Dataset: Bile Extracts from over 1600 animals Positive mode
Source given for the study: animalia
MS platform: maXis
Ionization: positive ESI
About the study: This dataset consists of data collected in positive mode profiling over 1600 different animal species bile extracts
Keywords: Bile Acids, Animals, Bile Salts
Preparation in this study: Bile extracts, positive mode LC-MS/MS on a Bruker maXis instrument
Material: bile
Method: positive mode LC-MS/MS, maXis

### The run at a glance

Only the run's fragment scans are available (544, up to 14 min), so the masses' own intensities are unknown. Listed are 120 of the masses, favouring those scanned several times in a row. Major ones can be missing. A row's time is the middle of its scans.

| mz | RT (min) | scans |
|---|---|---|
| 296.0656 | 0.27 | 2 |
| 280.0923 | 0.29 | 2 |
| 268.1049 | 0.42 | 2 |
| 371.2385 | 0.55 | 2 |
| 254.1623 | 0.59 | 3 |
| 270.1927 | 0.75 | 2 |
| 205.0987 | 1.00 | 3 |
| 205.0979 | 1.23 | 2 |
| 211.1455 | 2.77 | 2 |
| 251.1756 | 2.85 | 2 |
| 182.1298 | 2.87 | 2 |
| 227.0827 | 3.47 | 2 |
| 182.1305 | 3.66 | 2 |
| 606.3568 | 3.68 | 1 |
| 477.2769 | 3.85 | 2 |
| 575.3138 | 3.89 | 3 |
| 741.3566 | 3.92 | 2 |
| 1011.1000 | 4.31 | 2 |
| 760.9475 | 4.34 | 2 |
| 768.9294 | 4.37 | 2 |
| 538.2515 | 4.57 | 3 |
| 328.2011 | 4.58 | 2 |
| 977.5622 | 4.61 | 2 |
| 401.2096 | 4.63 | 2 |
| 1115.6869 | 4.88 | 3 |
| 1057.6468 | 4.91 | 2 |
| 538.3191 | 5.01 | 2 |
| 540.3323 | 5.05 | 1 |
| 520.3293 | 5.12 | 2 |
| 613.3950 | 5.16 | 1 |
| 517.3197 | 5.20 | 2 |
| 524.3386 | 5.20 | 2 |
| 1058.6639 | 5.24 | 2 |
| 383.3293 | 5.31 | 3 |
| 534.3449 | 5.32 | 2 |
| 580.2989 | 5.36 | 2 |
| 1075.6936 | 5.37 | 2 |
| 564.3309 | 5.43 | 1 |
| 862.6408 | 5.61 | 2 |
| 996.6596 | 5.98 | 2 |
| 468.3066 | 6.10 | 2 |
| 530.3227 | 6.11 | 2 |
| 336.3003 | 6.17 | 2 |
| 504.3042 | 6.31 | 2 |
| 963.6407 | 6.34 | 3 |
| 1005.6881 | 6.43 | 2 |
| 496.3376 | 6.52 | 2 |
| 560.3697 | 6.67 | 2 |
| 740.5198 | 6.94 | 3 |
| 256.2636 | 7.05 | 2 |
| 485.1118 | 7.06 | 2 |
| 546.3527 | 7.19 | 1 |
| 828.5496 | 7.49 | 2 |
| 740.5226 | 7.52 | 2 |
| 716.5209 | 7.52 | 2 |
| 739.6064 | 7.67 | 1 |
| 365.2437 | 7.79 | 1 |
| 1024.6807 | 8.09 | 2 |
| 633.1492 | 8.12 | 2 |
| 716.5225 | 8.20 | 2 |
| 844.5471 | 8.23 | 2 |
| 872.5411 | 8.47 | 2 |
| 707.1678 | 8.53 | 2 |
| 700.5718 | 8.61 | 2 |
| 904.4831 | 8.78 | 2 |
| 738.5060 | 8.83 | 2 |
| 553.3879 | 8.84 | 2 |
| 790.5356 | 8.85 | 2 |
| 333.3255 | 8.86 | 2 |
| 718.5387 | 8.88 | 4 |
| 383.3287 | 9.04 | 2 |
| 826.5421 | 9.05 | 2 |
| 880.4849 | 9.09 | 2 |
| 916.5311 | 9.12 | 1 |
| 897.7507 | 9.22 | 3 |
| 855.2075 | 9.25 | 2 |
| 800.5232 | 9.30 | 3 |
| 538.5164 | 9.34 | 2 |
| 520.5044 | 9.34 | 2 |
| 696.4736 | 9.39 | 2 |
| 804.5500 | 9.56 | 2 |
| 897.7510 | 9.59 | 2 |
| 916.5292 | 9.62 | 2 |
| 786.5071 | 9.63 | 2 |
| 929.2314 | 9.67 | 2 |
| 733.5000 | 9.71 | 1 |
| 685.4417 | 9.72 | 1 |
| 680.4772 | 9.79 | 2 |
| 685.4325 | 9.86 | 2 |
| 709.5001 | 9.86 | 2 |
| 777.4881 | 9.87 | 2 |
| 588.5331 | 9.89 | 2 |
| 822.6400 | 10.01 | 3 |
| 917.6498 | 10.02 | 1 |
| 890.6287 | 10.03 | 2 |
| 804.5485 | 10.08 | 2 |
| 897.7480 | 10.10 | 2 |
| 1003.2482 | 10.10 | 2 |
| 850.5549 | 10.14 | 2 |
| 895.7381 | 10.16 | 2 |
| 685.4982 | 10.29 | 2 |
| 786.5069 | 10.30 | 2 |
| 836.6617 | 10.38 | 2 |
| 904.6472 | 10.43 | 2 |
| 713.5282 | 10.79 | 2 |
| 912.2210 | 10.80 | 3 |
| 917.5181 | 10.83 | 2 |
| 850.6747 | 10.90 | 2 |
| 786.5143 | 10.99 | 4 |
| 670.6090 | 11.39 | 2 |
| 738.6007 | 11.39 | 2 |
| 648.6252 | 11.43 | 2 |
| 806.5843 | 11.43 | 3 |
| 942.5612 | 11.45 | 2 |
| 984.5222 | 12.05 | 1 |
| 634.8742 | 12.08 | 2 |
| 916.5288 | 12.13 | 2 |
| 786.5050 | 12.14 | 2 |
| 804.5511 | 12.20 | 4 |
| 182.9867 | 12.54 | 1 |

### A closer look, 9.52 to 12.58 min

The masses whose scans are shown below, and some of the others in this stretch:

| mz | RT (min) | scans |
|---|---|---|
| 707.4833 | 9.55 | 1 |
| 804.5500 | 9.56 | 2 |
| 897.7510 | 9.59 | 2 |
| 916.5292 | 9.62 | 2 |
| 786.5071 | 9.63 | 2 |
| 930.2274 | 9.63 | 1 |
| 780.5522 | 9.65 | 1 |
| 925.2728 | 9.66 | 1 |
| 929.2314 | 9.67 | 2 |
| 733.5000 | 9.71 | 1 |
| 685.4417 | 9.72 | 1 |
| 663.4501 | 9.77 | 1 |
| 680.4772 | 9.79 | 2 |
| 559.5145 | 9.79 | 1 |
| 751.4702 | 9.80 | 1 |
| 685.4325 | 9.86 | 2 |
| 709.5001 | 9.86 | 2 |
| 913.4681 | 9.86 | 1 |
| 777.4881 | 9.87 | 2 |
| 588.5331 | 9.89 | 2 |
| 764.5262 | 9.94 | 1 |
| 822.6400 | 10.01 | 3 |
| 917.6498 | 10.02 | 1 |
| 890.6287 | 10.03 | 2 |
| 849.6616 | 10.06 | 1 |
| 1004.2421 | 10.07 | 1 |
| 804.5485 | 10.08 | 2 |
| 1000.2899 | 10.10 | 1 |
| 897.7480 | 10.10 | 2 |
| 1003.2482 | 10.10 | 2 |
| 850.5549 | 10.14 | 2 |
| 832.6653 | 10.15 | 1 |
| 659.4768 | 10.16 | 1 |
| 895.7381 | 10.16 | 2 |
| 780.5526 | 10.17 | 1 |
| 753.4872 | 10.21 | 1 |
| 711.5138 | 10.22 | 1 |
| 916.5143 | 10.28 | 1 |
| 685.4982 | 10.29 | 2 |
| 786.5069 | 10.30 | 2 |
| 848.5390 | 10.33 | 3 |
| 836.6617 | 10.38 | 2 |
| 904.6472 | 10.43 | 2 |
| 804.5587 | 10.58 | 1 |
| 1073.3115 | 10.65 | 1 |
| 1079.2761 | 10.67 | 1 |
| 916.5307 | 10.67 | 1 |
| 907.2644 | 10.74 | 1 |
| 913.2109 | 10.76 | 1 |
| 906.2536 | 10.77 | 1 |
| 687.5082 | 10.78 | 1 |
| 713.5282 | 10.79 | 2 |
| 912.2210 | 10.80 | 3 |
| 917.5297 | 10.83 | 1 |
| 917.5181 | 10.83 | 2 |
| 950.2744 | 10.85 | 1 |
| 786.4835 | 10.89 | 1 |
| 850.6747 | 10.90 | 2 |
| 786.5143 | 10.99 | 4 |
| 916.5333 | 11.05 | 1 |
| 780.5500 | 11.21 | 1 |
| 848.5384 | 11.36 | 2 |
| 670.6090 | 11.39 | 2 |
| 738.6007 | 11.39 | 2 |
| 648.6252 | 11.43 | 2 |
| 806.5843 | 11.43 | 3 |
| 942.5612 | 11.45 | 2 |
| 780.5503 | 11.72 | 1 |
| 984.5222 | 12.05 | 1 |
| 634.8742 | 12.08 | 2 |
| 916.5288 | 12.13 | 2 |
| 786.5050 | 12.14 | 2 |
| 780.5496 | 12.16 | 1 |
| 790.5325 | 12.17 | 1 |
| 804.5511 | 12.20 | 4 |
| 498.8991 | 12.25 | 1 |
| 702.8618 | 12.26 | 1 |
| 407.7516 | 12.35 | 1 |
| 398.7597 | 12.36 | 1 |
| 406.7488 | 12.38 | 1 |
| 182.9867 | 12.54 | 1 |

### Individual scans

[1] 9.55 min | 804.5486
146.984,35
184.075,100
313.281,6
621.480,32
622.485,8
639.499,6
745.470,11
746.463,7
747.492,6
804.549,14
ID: Probably PC 38:7, C46H78NO8P, as [M+H]+. Confidence 0.88.

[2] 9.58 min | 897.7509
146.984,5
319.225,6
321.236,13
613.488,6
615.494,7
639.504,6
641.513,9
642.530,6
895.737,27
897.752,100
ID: Ion formula probably C55H102NaO7+. This scan alone may not settle the call.

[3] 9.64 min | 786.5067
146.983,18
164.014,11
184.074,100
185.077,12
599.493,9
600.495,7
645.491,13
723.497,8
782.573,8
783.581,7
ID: Mass differences fit C2H8NO4P to 645.491. Ion formula probably C43H74NNaO8P+. This scan alone may not settle the call. Confidence 0.86.

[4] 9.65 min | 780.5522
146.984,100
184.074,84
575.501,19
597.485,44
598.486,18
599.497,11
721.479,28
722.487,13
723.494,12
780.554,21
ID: Mass differences fit C3H9N to 721.479. A weak lead: PC 34:2, C42H80NO8P, [M+Na]+. Confidence 0.60.

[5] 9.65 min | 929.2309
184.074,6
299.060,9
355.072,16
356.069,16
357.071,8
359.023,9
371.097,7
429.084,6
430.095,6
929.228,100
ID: Reads as siloxane background ion. Confidence 0.95.

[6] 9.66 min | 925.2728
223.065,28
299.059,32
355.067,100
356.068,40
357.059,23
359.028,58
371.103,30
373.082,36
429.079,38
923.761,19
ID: Reads as siloxane background ion. This scan alone may not settle the call. Confidence 0.93.

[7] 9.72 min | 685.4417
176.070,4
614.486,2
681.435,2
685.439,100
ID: Ion formula probably C42H63NaO4P+. This ion alone may not settle the call.

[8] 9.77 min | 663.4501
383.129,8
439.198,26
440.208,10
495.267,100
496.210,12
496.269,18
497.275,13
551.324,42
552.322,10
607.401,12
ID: Likely Tris(2,4-di-tert-butylphenyl)phosphate, CC(C)(C)c1ccc(OP(=O)(Oc2ccc(C(C)(C)C)cc2C(C)(C)C)Oc2ccc(C(C)(C)C)cc2C(C)(C)C)c(C(C)(C)C)c1 (C42H63O4P, [M+H]+). Confidence 0.80.
Ranked candidates for C42H63O4P [M+H]+: Tris(2,4-di-tert-butylphenyl)phosphate, CC(C)(C)c1ccc(OP(=O)(Oc2ccc(C(C)(C)C)cc2C(C)(C)C)Oc2ccc(C(C)(C)C)cc2C(C)(C)C)c(C(C)(C)C)c1 (0.80); other (0.20)

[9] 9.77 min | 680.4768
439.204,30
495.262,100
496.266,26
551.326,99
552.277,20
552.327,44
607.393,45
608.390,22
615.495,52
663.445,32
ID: Appears at about the same time as scan 8, and the two masses fit one molecule, C42H63O4P, as [M+H]+ there and [M+NH4]+ here. That would make the ion C42H67NO4P+.

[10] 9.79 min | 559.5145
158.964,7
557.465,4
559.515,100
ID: Reads as inorganic or metal-containing ion. This scan alone may not settle the call. Confidence 0.77.

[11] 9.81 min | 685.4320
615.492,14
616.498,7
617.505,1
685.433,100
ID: The ion is C42H63NaO4P+. This ion alone may not settle the call.

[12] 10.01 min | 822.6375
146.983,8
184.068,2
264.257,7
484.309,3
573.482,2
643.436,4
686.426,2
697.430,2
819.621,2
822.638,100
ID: Ion formula probably C46H89NNaO9+. This scan alone may not settle the call.

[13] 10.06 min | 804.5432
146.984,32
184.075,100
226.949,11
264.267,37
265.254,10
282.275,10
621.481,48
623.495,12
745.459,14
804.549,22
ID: A weak lead: PC 38:7, C46H78NO8P, [M+H]+. This scan alone may not settle the call. Confidence 0.67.

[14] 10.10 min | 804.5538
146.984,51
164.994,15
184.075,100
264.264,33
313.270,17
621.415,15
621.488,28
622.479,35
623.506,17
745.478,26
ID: Mass differences fit C3H9N to 745.478. Probably PC 38:7, C46H78NO8P, as [M+H]+. Confidence 0.77.

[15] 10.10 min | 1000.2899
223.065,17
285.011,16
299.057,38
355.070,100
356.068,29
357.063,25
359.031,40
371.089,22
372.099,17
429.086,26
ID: Reads as siloxane background ion. This scan alone may not settle the call. Confidence 0.93.

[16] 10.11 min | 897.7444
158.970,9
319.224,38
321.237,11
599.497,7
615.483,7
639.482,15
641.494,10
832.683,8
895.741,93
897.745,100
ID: Ion formula probably C55H102NaO7+. This scan alone may not settle the call.

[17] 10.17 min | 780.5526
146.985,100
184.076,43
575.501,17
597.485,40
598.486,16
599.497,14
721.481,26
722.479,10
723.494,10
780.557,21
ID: Mass differences fit C3H9N to 721.481. Ion formula probably C44H79NO8P+. Confidence 0.58.

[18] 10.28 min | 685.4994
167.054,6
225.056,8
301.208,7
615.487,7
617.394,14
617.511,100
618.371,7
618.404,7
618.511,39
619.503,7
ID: Reads as inorganic or metal-containing ion. Confidence 0.80.

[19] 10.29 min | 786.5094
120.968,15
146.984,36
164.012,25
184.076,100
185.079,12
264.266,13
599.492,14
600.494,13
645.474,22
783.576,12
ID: Ion formula probably C43H74NNaO8P+. This ion alone may not settle the call. Confidence 0.61.

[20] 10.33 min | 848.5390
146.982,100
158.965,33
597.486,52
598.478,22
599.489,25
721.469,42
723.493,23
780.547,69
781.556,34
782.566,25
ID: Ion formula probably C45H80NNaO10P+. This ion alone may not settle the call. Confidence 0.64.

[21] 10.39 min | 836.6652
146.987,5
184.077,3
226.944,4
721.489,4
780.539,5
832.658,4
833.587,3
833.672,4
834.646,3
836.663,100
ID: Ion formula probably C47H91NNaO9+. This ion alone may not settle the call.

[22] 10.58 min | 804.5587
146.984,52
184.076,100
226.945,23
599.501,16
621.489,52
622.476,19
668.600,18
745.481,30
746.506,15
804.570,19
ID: Probably PC 38:7, C46H78NO8P, as [M+H]+. This scan alone may not settle the call. Confidence 0.73.

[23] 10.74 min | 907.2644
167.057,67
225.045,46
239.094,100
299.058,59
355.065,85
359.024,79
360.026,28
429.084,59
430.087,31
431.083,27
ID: Reads as siloxane background ion. Confidence 0.95.

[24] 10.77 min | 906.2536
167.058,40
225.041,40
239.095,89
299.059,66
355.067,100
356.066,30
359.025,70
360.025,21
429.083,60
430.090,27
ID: Reads as siloxane background ion. Confidence 0.95.

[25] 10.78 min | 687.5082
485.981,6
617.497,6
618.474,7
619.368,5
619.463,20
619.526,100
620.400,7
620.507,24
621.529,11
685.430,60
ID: Reads as inorganic or metal-containing ion. This scan alone may not settle the call. Confidence 0.70.

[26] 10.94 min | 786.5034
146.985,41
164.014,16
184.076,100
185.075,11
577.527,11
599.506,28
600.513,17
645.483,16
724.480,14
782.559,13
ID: Mass differences fit C2H8NO4P to 645.483. Ion formula probably C45H73NO8P+. Confidence 0.53.

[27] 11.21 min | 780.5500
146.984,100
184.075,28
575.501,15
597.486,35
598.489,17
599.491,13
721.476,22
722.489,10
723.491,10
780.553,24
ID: Mass differences fit C3H9N to 721.476. A weak lead: PC 36:5, C44H78NO8P, [M+H]+. Confidence 0.54.

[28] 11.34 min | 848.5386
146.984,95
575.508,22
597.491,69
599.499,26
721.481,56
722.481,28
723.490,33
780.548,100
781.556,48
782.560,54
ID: Ion formula probably C45H80NNaO10P+. This ion alone may not settle the call. Confidence 0.50.

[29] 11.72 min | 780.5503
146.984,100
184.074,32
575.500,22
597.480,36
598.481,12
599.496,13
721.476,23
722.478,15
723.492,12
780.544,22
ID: Ion formula probably C42H80NNaO8P+. Confidence 0.71. Likely class: Glycerophospholipids.

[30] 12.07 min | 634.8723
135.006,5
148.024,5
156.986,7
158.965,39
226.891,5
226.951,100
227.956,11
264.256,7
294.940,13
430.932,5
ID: Reads as salt cluster ion. Confidence 0.80.

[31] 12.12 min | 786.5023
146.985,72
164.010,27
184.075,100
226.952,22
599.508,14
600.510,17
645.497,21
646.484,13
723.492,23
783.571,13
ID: The ion is C43H74NNaO8P+. Confidence 0.94. Likely class: Glycerophospholipids. This scan alone may not settle the call.

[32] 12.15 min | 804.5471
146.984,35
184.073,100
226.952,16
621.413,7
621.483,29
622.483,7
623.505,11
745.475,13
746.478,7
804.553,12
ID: Mass differences fit C3H9N to 745.475. Probably PC 38:7, C46H78NO8P, as [M+H]+. This scan alone may not settle the call. Confidence 0.88.

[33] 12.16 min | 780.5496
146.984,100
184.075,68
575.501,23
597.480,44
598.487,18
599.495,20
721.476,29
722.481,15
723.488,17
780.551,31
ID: Mass differences fit C3H9N to 721.476. Ion C42H80NNaO8P+, likely [M+Na]+ of C42H80NO8P; structure open. Confidence 0.73. Likely class: Glycerophospholipids.

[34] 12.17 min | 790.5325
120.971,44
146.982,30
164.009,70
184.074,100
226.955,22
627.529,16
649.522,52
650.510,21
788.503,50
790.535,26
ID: Mass differences fit C2H8NO4P to 649.522. Ion formula probably C43H78NNaO8P+. Confidence 0.68.

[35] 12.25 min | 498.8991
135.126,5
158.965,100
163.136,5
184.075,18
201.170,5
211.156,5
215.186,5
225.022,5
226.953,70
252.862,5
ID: Reads as salt cluster ion. Confidence 0.80.

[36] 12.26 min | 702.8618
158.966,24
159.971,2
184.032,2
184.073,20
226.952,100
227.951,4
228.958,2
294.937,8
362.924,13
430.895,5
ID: Reads as salt cluster ion. Confidence 0.82.

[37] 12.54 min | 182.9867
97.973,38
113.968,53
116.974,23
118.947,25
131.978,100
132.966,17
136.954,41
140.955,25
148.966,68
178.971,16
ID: Reads as inorganic or metal-containing ion. This scan alone may not settle the call. Confidence 0.70.

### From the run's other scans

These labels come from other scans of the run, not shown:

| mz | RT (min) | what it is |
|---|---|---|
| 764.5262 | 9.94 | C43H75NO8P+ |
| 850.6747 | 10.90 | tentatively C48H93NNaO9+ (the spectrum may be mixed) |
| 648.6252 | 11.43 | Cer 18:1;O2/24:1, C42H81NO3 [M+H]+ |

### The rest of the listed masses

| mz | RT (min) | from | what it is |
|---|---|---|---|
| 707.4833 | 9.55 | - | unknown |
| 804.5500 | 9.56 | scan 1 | likely PC 38:7, C46H78NO8P [M+H]+ |
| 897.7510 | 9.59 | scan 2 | tentatively C55H102NaO7+ |
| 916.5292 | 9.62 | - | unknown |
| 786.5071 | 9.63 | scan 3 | tentatively C43H74NNaO8P+ |
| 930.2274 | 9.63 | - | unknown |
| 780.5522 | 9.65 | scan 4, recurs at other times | tentatively PC 34:2, C42H80NO8P [M+Na]+ (perhaps background, or a peak's tail) |
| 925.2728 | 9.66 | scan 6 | probably a siloxane background ion |
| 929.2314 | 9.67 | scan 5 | probably a siloxane background ion |
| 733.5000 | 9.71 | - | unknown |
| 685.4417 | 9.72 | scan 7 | tentatively C42H63NaO4P+ |
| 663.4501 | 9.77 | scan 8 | likely Tris(2,4-di-tert-butylphenyl)phosphate, C42H63O4P [M+H]+, usually a lab contaminant |
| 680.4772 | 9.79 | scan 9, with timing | probably [M+NH4]+ of the molecule that gives 663.4501 (likely Tris(2,4-di-tert-butylphenyl)phosphate), usually a lab contaminant |
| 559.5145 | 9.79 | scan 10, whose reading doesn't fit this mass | unknown |
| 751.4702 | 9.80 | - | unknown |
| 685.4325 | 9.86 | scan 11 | probably C42H63NaO4P+ |
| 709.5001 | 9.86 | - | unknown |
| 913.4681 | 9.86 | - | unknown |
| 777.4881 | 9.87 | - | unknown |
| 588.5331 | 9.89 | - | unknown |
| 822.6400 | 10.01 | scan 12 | tentatively C46H89NNaO9+ |
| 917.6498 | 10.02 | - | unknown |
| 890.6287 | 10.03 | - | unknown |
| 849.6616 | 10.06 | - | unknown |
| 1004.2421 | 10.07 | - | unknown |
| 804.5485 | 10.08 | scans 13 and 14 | likely PC 38:7, C46H78NO8P [M+H]+ |
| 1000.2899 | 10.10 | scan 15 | probably a siloxane background ion |
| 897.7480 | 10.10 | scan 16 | tentatively C55H102NaO7+ |
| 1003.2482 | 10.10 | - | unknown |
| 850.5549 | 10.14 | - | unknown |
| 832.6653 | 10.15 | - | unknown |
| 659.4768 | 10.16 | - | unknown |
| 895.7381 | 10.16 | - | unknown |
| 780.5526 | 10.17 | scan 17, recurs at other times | tentatively C44H79NO8P+ (perhaps background, or a peak's tail) |
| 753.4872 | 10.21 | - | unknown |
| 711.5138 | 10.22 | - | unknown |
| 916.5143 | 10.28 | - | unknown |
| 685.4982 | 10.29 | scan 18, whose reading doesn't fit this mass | unknown |
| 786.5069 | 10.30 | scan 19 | tentatively C43H74NNaO8P+ |
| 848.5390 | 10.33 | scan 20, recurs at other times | tentatively C45H80NNaO10P+ (perhaps background, or a peak's tail) |
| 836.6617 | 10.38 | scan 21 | tentatively C47H91NNaO9+ |
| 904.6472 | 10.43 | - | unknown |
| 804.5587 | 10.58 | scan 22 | likely PC 38:7, C46H78NO8P [M+H]+ |
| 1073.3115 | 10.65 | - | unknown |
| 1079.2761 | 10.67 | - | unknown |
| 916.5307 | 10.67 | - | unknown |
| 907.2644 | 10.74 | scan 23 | probably a siloxane background ion |
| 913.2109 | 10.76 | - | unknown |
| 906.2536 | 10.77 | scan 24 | probably a siloxane background ion |
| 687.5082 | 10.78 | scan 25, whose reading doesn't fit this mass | unknown |
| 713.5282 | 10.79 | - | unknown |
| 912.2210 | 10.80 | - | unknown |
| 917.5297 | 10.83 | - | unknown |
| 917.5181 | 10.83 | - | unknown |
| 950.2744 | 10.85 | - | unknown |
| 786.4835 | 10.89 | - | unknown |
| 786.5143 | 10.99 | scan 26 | tentatively C45H73NO8P+ |
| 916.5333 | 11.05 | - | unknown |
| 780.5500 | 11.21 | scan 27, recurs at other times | tentatively PC 36:5, C44H78NO8P [M+H]+ (perhaps background, or a peak's tail) |
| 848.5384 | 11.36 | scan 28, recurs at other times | tentatively C45H80NNaO10P+ (perhaps background, or a peak's tail) |
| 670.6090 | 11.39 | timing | probably [M+Na]+ of the molecule that gives 648.6252 (Cer 18:1;O2/24:1) |
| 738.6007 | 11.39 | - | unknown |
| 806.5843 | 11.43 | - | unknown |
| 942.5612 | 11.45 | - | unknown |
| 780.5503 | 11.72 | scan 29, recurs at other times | tentatively C42H80NNaO8P+ (perhaps background, or a peak's tail) |
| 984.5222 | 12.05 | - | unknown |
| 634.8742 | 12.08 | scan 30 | probably a salt cluster ion |
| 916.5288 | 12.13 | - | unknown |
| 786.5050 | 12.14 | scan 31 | probably C43H74NNaO8P+ |
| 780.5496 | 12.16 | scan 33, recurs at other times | probably C42H80NO8P [M+Na]+ (perhaps background, or a peak's tail) |
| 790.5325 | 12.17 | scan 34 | tentatively C43H78NNaO8P+ |
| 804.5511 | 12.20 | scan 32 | likely PC 38:7, C46H78NO8P [M+H]+ |
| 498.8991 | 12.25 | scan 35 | probably a salt cluster ion |
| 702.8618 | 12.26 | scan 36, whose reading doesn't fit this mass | unknown |
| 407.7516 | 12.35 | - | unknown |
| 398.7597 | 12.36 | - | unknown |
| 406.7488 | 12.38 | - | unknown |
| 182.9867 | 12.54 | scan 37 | probably an inorganic or metal-containing ion |

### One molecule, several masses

- At 9.77 min, 2 masses probably come from one molecule, likely Tris(2,4-di-tert-butylphenyl)phosphate (C42H63O4P), usually a lab contaminant: 663.4501 [M+H]+ and 680.4772 [M+NH4]+.
- At 11.43 min, 2 masses probably come from one molecule, Cer 18:1;O2/24:1 (C42H81NO3): 648.6252 [M+H]+ and 670.6090 [M+Na]+.